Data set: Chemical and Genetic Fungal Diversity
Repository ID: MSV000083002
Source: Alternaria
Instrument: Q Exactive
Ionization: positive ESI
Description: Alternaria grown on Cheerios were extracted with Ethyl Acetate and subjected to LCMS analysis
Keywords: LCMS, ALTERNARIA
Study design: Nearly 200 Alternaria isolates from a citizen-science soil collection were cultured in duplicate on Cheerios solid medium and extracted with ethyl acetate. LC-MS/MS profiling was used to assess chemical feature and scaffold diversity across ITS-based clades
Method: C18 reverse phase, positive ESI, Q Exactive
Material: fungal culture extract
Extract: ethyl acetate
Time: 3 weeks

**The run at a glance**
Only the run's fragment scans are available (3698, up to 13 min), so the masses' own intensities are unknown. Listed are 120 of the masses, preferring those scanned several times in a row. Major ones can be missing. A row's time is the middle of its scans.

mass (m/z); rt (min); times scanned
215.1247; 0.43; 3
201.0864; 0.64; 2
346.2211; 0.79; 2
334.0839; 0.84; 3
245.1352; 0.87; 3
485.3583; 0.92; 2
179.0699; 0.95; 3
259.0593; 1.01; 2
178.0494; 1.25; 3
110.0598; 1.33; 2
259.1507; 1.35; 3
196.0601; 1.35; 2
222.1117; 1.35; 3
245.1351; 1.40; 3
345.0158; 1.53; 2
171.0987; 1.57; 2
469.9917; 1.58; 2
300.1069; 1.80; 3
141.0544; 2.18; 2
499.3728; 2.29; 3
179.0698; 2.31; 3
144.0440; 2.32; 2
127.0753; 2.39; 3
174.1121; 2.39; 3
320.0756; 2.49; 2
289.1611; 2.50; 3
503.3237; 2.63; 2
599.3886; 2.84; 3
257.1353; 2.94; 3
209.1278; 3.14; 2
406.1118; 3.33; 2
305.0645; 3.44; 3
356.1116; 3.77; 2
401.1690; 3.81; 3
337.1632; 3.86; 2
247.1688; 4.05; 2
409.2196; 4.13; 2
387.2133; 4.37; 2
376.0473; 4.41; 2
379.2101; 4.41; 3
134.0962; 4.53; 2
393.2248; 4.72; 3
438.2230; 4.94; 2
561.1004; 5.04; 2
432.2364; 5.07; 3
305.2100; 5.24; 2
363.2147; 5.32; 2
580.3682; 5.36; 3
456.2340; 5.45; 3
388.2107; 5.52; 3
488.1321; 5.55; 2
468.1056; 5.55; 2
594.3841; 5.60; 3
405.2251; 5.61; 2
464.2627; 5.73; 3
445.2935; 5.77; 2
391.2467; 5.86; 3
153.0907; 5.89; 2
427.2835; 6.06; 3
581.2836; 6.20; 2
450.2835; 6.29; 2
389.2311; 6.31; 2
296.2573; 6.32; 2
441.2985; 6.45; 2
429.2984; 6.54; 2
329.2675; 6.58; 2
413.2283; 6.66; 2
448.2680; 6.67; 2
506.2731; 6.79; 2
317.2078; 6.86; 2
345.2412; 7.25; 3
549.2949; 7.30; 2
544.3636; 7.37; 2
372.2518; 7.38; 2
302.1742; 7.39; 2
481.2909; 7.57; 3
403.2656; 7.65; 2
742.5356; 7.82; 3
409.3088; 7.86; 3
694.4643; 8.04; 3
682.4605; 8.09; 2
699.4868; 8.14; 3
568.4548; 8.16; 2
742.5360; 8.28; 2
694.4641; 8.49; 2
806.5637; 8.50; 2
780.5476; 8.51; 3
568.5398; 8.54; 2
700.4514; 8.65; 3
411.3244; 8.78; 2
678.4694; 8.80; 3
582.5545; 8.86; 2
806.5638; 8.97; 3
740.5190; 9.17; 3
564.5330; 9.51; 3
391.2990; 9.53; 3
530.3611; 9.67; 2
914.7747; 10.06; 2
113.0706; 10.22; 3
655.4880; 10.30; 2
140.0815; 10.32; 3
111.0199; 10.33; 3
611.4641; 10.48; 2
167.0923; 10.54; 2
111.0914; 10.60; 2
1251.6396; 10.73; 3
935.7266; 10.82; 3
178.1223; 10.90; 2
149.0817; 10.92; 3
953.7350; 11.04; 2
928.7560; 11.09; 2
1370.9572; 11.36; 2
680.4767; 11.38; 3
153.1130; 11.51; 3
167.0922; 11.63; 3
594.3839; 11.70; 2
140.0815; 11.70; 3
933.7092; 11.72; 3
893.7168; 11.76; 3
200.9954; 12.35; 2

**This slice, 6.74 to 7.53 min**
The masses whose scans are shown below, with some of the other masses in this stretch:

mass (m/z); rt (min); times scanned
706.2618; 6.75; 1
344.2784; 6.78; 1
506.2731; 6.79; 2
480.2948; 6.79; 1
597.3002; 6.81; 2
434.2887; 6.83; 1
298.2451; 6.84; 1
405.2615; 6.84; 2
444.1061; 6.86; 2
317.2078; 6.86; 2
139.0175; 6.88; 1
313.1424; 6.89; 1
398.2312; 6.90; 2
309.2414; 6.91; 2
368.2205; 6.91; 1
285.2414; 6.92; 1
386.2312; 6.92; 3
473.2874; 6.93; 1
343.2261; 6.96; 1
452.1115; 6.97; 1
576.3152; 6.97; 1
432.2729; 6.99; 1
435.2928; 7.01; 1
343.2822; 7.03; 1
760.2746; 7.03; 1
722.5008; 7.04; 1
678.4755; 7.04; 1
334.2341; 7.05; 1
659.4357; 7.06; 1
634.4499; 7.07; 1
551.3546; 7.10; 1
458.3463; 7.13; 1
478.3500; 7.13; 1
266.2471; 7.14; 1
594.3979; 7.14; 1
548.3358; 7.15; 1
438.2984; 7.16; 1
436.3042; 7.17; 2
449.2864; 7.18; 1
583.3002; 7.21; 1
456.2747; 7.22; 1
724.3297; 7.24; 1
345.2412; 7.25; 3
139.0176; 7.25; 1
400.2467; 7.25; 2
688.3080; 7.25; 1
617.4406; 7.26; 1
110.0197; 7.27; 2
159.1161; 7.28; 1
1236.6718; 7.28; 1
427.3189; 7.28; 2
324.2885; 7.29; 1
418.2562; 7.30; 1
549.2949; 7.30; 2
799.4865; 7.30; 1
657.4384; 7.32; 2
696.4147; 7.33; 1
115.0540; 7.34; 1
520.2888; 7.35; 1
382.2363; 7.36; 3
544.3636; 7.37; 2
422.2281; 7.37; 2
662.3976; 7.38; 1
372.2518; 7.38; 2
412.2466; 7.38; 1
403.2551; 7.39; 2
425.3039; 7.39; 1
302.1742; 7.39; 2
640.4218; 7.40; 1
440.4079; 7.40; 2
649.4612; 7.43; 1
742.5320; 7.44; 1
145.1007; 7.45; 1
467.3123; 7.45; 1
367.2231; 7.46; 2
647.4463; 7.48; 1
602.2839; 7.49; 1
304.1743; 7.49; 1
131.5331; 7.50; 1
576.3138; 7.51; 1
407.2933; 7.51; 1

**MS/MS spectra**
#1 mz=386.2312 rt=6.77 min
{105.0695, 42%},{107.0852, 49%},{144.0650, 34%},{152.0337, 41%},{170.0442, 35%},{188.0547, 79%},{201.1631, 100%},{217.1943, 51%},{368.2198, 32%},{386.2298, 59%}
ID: Likely formula C23H31NO4 ([M+H]+, ion C23H32NO4+).
Peaks: 105.0695 C8H9+; 107.0852 C8H11+; 144.0650 C6H10NO3+; 152.0337 C7H6NO3+; 170.0442 C7H8NO4+; 201.1631 C15H21+; 217.1943 C16H25+; 368.2198 C23H30NO3+ loss of H2O; 386.2298 precursor

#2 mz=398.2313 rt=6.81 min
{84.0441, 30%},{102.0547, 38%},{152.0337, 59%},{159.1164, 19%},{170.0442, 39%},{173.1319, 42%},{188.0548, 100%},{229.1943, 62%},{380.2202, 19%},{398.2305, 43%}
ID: Likely formula C24H31NO4 ([M+H]+, ion C24H32NO4+). Class: Pyrrolines.
Possible structures for C24H31NO4 [M+H]+ (probability): Altercrasin E, CC=CC1C=C2C=CC3CC(C)CCC3C2(C)C(=O)C12C(=O)NC(C(C)O)C2=O, p=15%; CC=CC=CC1C=CC2CC(C)C=CC2C1(C)C(O)=C1C(=O)NC(C(C)O)C1=O (in silico), p=10%; something else, p=75%
Peaks: 84.0441 C4H6NO+; 102.0547 C4H8NO2+; 152.0337 C7H6NO3+; 159.1164 C12H15+; 170.0442 C7H8NO4+; 173.1319 C13H17+; 229.1943 C17H25+; 380.2202 C24H30NO3+ loss of H2O; 398.2305 precursor

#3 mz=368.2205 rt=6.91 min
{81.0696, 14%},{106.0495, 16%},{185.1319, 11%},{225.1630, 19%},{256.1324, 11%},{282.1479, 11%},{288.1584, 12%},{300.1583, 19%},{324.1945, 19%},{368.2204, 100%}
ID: Ion formula C23H30NO3+; adduct and structure open.
Peaks: 81.0696 C6H9+; 106.0495 C3H8NO3+; 185.1319 C14H17+; 225.1630 C17H21+; 256.1324 C16H18NO2+; 282.1479 C18H20NO2+ loss of C5H10O; 288.1584 C17H22NO3+ loss of C6H8; 300.1583 C18H22NO3+ loss of C5H8; 324.1945 C21H26NO2+ loss of C2H4O; 368.2204 precursor

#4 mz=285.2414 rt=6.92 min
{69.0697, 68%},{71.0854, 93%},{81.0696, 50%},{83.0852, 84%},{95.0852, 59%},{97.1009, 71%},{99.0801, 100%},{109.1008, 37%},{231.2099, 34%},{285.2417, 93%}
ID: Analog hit: FA 18:2;O | [M+H]+ | delta -12.0000 | -C. 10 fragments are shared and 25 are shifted. That gives C17H32O3 ([M+H]+). Treat the relationship as a lead only.
Peaks: 69.0697 C5H9+; 71.0854 C5H11+; 81.0696 C6H9+; 83.0852 C6H11+; 95.0852 C7H11+; 97.1009 C7H13+; 99.0801 C6H11O+; 109.1008 C8H13+; 231.2099 C17H27+ loss of 3 H2O; 285.2417 precursor

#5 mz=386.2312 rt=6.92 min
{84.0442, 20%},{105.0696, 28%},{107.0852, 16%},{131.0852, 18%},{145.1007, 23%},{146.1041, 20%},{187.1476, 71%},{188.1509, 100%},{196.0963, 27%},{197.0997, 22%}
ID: Likely formula C23H31NO4 ([M+H]+, ion C23H32NO4+).
Peaks: 84.0442 C4H6NO+; 105.0696 C8H9+; 107.0852 C8H11+; 131.0852 C10H11+; 145.1007 C11H13+; 187.1476 C14H19+; 196.0963 C10H14NO3+

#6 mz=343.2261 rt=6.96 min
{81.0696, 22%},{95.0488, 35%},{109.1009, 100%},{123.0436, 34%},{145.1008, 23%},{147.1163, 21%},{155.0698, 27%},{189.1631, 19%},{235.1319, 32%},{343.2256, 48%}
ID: Ion formula C22H31O3+; adduct and structure open.
Peaks: 81.0696 C6H9+; 95.0488 C6H7O+; 109.1009 C8H13+; 123.0436 C7H7O2+; 145.1008 C11H13+; 147.1163 C11H15+; 155.0698 C8H11O3+; 189.1631 C14H21+; 235.1319 C14H19O3+; 343.2256 precursor

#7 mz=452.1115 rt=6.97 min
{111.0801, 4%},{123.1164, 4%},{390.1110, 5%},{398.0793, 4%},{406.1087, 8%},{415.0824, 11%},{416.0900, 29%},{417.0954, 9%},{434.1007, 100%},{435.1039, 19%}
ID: Ion formula C27H18NO6+; adduct and structure open.
Peaks: 390.1110 C26H16NO3+ loss of CH2O3; 416.0900 C27H14NO4+ loss of 2 H2O; 434.1007 C27H16NO5+ loss of H2O

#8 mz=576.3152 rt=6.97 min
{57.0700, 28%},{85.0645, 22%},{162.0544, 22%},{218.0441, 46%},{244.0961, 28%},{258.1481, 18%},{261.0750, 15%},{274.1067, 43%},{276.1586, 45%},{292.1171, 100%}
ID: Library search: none. Ranked ion formulas (unconfirmed): C31H46NO9+ 0.84. If right, neutral C31H42O9, [M+NH4]+. Under C31H46NO9+: fragments: 292.1171 C15H18NO5+, 276.1586 C16H22NO3+, 274.1067 C15H16NO4+, 261.0750 C14H13O5+, 258.1481 C16H20NO2+, 244.0961 C14H14NO3+, 218.0441 C11H8NO4+, 162.0544 C9H8NO2+, 85.0645 C5H9O+, 57.0700 C4H9+.

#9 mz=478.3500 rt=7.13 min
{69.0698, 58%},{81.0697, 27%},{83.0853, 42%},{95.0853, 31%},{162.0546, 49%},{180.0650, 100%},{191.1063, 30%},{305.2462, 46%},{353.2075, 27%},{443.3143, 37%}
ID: Ion formula C28H48NO5+; adduct and structure open.
Peaks: 69.0698 C5H9+; 81.0697 C6H9+; 83.0853 C6H11+; 95.0853 C7H11+; 162.0546 C9H8NO2+; 180.0650 C9H10NO3+; 191.1063 C12H15O2+; 305.2462 C20H33O2+; 443.3143 C28H43O4+ loss of H2O + NH3

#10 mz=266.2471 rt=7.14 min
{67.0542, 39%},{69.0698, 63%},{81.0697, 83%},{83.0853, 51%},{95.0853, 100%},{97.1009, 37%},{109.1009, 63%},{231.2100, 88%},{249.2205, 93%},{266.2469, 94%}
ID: Ion formula C17H32NO+; adduct and structure open.
Peaks: 67.0542 C5H7+; 69.0698 C5H9+; 81.0697 C6H9+; 83.0853 C6H11+; 95.0853 C7H11+; 97.1009 C7H13+; 109.1009 C8H13+; 231.2100 C17H27+ loss of H2O + NH3; 249.2205 C17H29O+ loss of NH3; 266.2469 precursor

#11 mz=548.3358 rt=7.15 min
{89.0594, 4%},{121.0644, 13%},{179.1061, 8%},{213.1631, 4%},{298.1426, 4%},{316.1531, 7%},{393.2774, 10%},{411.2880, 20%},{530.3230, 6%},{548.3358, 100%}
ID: Ion formula probably C34H46NO5+. Another ion of the same compound would help confirm this.
Peaks: 121.0644 C8H9O+; 179.1061 C11H15O2+; 213.1631 C16H21+; 298.1426 C18H20NO3+; 316.1531 C18H22NO4+; 393.2774 C27H37O2+; 411.2880 C27H39O3+; 530.3230 C34H44NO4+ loss of H2O; 548.3358 precursor

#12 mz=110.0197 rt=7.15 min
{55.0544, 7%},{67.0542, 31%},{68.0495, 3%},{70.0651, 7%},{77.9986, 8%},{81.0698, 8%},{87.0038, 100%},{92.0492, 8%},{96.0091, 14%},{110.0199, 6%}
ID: Reads as inorganic or metal-containing ion. This scan alone may not settle the call.

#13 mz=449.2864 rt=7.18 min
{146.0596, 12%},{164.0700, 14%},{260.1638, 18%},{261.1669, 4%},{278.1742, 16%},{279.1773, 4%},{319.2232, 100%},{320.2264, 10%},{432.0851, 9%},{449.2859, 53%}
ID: Likely formula C24H42O6 ([M+Na]+, ion C24H42NaO6+). This scan alone may not settle the call.
Peaks: 319.2232 C18H32NaO3+; 449.2859 precursor

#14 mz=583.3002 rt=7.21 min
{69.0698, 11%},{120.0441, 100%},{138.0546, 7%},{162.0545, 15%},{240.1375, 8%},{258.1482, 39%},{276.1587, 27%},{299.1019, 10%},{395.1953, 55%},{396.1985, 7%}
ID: Ion formula probably C32H43N2O8+. Class: Prenol lipids.
Peaks: 69.0698 C5H9+; 120.0441 C7H6NO+; 138.0546 C7H8NO2+; 162.0545 C9H8NO2+; 240.1375 C16H18NO+; 258.1482 C16H20NO2+; 276.1587 C16H22NO3+; 299.1019 C16H15N2O4+; 395.1953 C23H27N2O4+

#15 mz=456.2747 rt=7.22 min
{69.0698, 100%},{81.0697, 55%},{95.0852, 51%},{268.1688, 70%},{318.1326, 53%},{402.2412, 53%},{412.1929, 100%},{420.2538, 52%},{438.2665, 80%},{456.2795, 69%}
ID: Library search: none. Formula: undetermined. Precursor loses 2 H2O to 420.2538. By mass alone: 95.0852 C7H11+, 81.0697 C6H9+, 69.0698 C5H9+.

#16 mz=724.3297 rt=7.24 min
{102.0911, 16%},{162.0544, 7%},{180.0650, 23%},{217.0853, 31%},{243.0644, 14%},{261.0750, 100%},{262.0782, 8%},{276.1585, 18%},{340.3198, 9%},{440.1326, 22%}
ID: Likely formula C39H49NO12 ([M+H]+, ion C39H50NO12+).
Peaks: 102.0911 C5H12NO+; 162.0544 C9H8NO2+; 180.0650 C9H10NO3+; 217.0853 C13H13O3+; 243.0644 C14H11O4+; 261.0750 C14H13O5+; 276.1585 C16H22NO3+; 440.1326 C23H22NO8+

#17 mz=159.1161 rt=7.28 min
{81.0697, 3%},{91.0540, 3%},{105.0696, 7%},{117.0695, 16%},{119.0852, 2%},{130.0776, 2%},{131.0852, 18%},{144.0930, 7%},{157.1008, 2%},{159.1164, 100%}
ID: Ion formula C12H15+; adduct and structure open.
Peaks: 81.0697 C6H9+ loss of C6H6; 91.0540 C7H7+ loss of C5H8; 105.0696 C8H9+ loss of C4H6; 117.0695 C9H9+ loss of C3H6; 119.0852 C9H11+ loss of C3H4; 131.0852 C10H11+ loss of C2H4; 144.0930 C11H12+•; 159.1164 precursor

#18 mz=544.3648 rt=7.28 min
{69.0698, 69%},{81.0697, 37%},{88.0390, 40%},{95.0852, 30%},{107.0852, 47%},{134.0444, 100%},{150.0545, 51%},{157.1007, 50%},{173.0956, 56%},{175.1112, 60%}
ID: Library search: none. Ranked ion formulas (unconfirmed): C29H54NO6S+ 0.57. Under C29H54NO6S+: fragments: 175.1112 C12H15O+, 173.0956 C12H13O+, 157.1007 C12H13+, 150.0545 C8H8NO2+, 134.0444 C4H8NO4+, 107.0852 C8H11+, 95.0852 C7H11+, 88.0390 C3H6NO2+, 81.0697 C6H9+, 69.0698 C5H9+.

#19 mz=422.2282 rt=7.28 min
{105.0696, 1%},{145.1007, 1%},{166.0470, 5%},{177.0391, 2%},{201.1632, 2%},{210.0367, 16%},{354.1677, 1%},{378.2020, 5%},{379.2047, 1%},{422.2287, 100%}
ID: Ion formula probably C24H33NNaO4+.

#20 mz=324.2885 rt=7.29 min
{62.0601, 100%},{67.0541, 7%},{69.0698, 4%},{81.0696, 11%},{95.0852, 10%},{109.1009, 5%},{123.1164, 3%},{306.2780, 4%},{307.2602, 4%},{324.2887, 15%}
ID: [M+H]+ of NAE 18:2, C20H37NO2.
Peaks: 62.0601 C2H8NO+; 67.0541 C5H7+; 81.0696 C6H9+; 95.0852 C7H11+; 109.1009 C8H13+; 306.2780 C20H36NO+ loss of H2O; 324.2887 precursor

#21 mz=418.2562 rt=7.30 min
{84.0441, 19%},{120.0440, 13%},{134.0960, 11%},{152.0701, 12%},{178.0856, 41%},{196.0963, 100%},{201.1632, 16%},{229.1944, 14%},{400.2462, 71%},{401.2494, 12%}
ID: Ion formula probably C24H36NO5+.
Peaks: 84.0441 C4H6NO+; 120.0440 C7H6NO+; 134.0960 C9H12N+; 152.0701 C8H10NO2+; 178.0856 C10H12NO2+; 196.0963 C10H14NO3+; 201.1632 C15H21+; 229.1944 C17H25+; 400.2462 C24H34NO4+ loss of H2O

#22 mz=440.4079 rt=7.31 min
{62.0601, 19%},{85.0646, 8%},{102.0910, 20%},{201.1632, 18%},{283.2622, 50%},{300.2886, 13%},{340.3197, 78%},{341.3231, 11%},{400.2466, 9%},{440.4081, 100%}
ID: Likely formula C27H53NO3 ([M+H]+, ion C27H54NO3+).
Possible structures for C27H53NO3 [M+H]+ (probability): CCCCCCCCCCCCCCCC(=O)OCCN1C(C)(C)CC(O)CC1(C)C (in silico), p=20%; something else, p=80%
Peaks: 62.0601 C2H8NO+; 85.0646 C5H9O+; 102.0910 C5H12NO+; 201.1632 C15H21+; 283.2622 C18H35O2+; 300.2886 C18H38NO2+; 340.3197 C21H42NO2+; 440.4081 precursor

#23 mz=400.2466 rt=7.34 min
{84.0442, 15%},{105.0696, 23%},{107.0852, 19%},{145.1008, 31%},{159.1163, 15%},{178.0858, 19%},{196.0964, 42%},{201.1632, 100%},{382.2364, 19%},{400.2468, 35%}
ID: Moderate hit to Altersetin, CC=CC=CC1C=CC2CC(C)CCC2C1(C)C(O)=C1C(=O)C(C(C)O)N=C1O; C24H33NO4 as [M+H]+. The formula is firmer than the structure. Could also be CC=CC=CC1C=CC2CC(C)CCC2C1(C)C(=O)c1c(O)[nH]c(C(C)O)c1O. Class: Pyrrolines.
Peaks: 84.0442 C4H6NO+; 105.0696 C8H9+; 107.0852 C8H11+; 145.1008 C11H13+; 159.1163 C12H15+; 178.0858 C10H12NO2+; 196.0964 C10H14NO3+; 201.1632 C15H21+; 382.2364 C24H32NO3+ loss of H2O; 400.2468 precursor

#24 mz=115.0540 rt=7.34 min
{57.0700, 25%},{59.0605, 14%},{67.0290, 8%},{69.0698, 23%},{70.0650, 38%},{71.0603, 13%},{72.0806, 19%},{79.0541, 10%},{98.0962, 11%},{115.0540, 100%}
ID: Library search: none. Formula: undetermined.

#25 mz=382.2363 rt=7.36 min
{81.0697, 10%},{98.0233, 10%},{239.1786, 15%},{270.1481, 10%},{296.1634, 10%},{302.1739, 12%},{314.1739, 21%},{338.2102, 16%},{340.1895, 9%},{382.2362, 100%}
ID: Ion formula C24H32NO3+; adduct and structure open.
Peaks: 81.0697 C6H9+; 98.0233 C4H4NO2+; 239.1786 C18H23+; 270.1481 C17H20NO2+; 296.1634 C19H22NO2+ loss of C5H10O; 302.1739 C18H24NO3+ loss of C6H8; 314.1739 C19H24NO3+ loss of C5H8; 338.2102 C22H28NO2+ loss of C2H4O; 340.1895 C21H26NO3+ loss of C3H6; 382.2362 precursor

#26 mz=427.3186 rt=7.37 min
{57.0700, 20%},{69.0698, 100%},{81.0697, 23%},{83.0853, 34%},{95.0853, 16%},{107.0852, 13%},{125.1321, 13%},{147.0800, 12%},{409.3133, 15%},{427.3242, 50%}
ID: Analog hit: Ergosterol peroxide | CC(C)C(C)C=CC(C)C1CCC2C1(C)CCC1C23C=CC2(CC(O)CCC12C)OO3 | [M+H]+ | delta -2.0157 | -H2. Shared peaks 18, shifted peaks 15. That gives C28H42O3 ([M+H]+). The formula is firmer than the structure.
Peaks: 57.0700 C4H9+; 69.0698 C5H9+; 81.0697 C6H9+; 83.0853 C6H11+; 95.0853 C7H11+; 107.0852 C8H11+; 147.0800 C10H11O+; 427.3242 precursor

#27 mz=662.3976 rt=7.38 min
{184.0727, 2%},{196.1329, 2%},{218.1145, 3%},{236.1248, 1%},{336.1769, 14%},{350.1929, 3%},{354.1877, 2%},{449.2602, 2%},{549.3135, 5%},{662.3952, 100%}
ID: Likely formula C33H57N3O9 ([M+Na]+, ion C33H57N3NaO9+). Class: Peptidomimetics.
Peaks: 196.1329 C11H18NO2+; 218.1145 C11H17NNaO2+; 236.1248 C11H19NNaO3+; 336.1769 C16H27NNaO5+; 350.1929 C17H29NNaO5+; 354.1877 C16H29NNaO6+; 449.2602 C22H38N2NaO6+; 662.3952 precursor

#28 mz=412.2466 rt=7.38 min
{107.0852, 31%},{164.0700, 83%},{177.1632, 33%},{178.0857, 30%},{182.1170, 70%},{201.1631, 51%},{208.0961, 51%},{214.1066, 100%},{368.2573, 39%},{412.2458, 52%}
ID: Ion formula C25H34NO4+; adduct and structure open.
Peaks: 107.0852 C8H11+; 164.0700 C9H10NO2+; 177.1632 C13H21+; 178.0857 C10H12NO2+; 182.1170 C10H16NO2+; 201.1631 C15H21+; 208.0961 C11H14NO3+; 214.1066 C10H16NO4+; 368.2573 C24H34NO2+ loss of CO2; 412.2458 precursor

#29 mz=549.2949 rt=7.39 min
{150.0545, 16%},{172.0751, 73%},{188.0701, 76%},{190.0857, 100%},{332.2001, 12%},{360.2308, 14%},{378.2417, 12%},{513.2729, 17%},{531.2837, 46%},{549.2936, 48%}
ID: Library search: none. Ranked ion formulas (unconfirmed): C32H41N2O6+ 0.76. If right, neutral C32H40N2O6, [M+H]+. Under C32H41N2O6+: assigned product ions: 531.2837 C32H39N2O5+, 513.2729 C32H37N2O4+, 378.2417 C25H32NO2+, 360.2308 C25H30NO+, 332.2001 C23H26NO+, 190.0857 C11H12NO2+, 188.0701 C11H10NO2+, 172.0751 C11H10NO+, 150.0545 C8H8NO2+. Precursor loses H2O to 531.2837, 2 H2O to 513.2729.

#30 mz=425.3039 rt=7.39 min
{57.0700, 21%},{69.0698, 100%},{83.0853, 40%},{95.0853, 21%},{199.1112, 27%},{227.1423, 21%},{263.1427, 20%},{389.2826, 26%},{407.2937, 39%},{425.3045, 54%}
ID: Ion formula C28H41O3+; adduct and structure open.
Peaks: 57.0700 C4H9+; 69.0698 C5H9+; 83.0853 C6H11+; 95.0853 C7H11+; 199.1112 C14H15O+; 227.1423 C16H19O+; 389.2826 C28H37O+ loss of 2 H2O; 407.2937 C28H39O2+ loss of H2O; 425.3045 precursor

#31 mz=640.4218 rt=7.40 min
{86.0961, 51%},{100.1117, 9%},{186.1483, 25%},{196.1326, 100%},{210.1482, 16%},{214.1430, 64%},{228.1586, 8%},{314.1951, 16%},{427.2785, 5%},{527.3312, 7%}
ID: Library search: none. Formula: undetermined. By mass alone: 100.1117 C6H14N+, 86.0961 C5H12N+.

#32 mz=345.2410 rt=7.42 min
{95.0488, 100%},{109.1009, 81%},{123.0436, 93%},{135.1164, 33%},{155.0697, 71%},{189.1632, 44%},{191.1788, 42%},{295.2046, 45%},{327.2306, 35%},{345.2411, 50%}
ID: Ion formula C22H33O3+; adduct and structure open. Class: Prenol lipids.
Peaks: 95.0488 C6H7O+; 109.1009 C8H13+; 123.0436 C7H7O2+; 135.1164 C10H15+; 155.0697 C8H11O3+; 189.1632 C14H21+; 191.1788 C14H23+; 295.2046 C21H27O+; 327.2306 C22H31O2+ loss of H2O; 345.2411 precursor

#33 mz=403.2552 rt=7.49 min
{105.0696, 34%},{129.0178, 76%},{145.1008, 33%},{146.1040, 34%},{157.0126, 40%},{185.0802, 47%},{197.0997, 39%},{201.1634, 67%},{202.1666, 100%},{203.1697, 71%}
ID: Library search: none. Formula: undetermined. By mass alone: 157.0126 C6H5O5+, 145.1008 C11H13+, 129.0178 C5H5O4+, 105.0696 C8H9+.

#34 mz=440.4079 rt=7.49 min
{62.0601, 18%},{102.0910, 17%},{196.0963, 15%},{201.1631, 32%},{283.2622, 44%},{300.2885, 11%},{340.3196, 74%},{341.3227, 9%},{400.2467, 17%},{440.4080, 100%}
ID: Ion formula probably C27H54NO3+.
Possible structures for C27H53NO3 [M+H]+ (probability): CCCCCCCCCCCCCCCC(=O)OCCN1C(C)(C)CC(O)CC1(C)C (in silico), p=14%; something else, p=86%
Peaks: 62.0601 C2H8NO+; 102.0910 C5H12NO+; 201.1631 C15H21+; 283.2622 C18H35O2+; 300.2885 C18H38NO2+; 340.3196 C21H42NO2+; 440.4080 precursor

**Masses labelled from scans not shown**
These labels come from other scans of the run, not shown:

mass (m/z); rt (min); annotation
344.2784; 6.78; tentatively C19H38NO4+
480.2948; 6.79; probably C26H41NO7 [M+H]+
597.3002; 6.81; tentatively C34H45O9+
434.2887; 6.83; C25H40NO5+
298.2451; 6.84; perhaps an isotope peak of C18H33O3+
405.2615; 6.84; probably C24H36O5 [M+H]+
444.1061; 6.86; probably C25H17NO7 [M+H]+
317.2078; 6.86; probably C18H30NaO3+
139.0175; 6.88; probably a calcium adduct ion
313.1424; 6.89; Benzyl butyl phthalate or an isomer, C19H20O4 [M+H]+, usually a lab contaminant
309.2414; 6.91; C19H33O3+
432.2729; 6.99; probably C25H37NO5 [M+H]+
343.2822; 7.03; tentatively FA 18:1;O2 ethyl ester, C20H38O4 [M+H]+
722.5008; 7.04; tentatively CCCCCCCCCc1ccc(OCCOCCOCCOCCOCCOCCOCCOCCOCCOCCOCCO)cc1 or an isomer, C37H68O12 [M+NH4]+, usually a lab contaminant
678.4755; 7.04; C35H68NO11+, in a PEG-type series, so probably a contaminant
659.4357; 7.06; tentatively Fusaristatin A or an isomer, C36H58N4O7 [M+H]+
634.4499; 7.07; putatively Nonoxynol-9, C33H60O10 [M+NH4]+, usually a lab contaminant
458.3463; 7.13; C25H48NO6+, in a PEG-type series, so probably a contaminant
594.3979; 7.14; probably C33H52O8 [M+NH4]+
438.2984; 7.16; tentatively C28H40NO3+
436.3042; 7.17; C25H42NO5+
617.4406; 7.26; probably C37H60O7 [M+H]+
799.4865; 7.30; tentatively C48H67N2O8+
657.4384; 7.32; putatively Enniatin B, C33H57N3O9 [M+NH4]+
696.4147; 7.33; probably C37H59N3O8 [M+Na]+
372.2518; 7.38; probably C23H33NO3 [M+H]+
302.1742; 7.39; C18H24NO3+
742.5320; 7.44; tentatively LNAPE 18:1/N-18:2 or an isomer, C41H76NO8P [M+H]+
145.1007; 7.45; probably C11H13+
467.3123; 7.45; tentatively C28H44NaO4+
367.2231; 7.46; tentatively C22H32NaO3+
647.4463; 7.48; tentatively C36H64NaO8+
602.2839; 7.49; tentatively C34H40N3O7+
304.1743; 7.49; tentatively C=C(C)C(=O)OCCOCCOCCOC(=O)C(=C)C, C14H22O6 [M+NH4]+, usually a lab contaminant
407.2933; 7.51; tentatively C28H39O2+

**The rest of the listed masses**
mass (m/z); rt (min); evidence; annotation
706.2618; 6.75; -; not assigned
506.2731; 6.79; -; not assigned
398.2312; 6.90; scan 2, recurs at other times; probably C24H31NO4 [M+H]+ (perhaps background, or a peak's tail)
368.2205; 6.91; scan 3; C23H30NO3+
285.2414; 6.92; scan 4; probably C17H32O3 [M+H]+
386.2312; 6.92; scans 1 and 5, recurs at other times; probably C23H31NO4 [M+H]+ (perhaps background, or a peak's tail)
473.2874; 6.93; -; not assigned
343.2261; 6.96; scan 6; C22H31O3+
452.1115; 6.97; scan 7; C27H18NO6+
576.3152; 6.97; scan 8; not assigned
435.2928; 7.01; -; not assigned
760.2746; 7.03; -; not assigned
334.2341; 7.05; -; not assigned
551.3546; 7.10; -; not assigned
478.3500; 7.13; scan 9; C28H48NO5+
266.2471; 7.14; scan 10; C17H32NO+
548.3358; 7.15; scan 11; tentatively C34H46NO5+
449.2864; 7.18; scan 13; probably C24H42O6 [M+Na]+
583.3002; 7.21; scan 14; tentatively C32H43N2O8+
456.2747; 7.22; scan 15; not assigned
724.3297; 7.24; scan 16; probably C39H49NO12 [M+H]+
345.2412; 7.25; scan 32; C22H33O3+
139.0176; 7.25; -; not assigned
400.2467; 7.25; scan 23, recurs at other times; tentatively Altersetin or an isomer, C24H33NO4 [M+H]+ (perhaps background, or a peak's tail)
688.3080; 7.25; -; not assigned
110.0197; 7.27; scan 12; probably an inorganic or metal-containing ion
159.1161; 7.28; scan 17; C12H15+
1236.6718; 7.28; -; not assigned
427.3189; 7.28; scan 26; probably C28H42O3 [M+H]+
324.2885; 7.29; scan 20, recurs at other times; NAE 18:2, C20H37NO2 [M+H]+ (perhaps background, or a peak's tail)
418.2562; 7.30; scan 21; tentatively C24H36NO5+
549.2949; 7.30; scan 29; not assigned
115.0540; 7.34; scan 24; not assigned
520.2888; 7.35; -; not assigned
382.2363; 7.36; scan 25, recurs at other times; C24H32NO3+ (perhaps background, or a peak's tail)
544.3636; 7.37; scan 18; not assigned
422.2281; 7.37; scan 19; tentatively C24H33NNaO4+
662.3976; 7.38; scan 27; probably C33H57N3O9 [M+Na]+
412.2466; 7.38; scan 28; C25H34NO4+
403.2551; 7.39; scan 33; not assigned
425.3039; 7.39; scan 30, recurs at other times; C28H41O3+ (perhaps background, or a peak's tail)
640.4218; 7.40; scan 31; not assigned
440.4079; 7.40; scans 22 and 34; probably C27H53NO3 [M+H]+
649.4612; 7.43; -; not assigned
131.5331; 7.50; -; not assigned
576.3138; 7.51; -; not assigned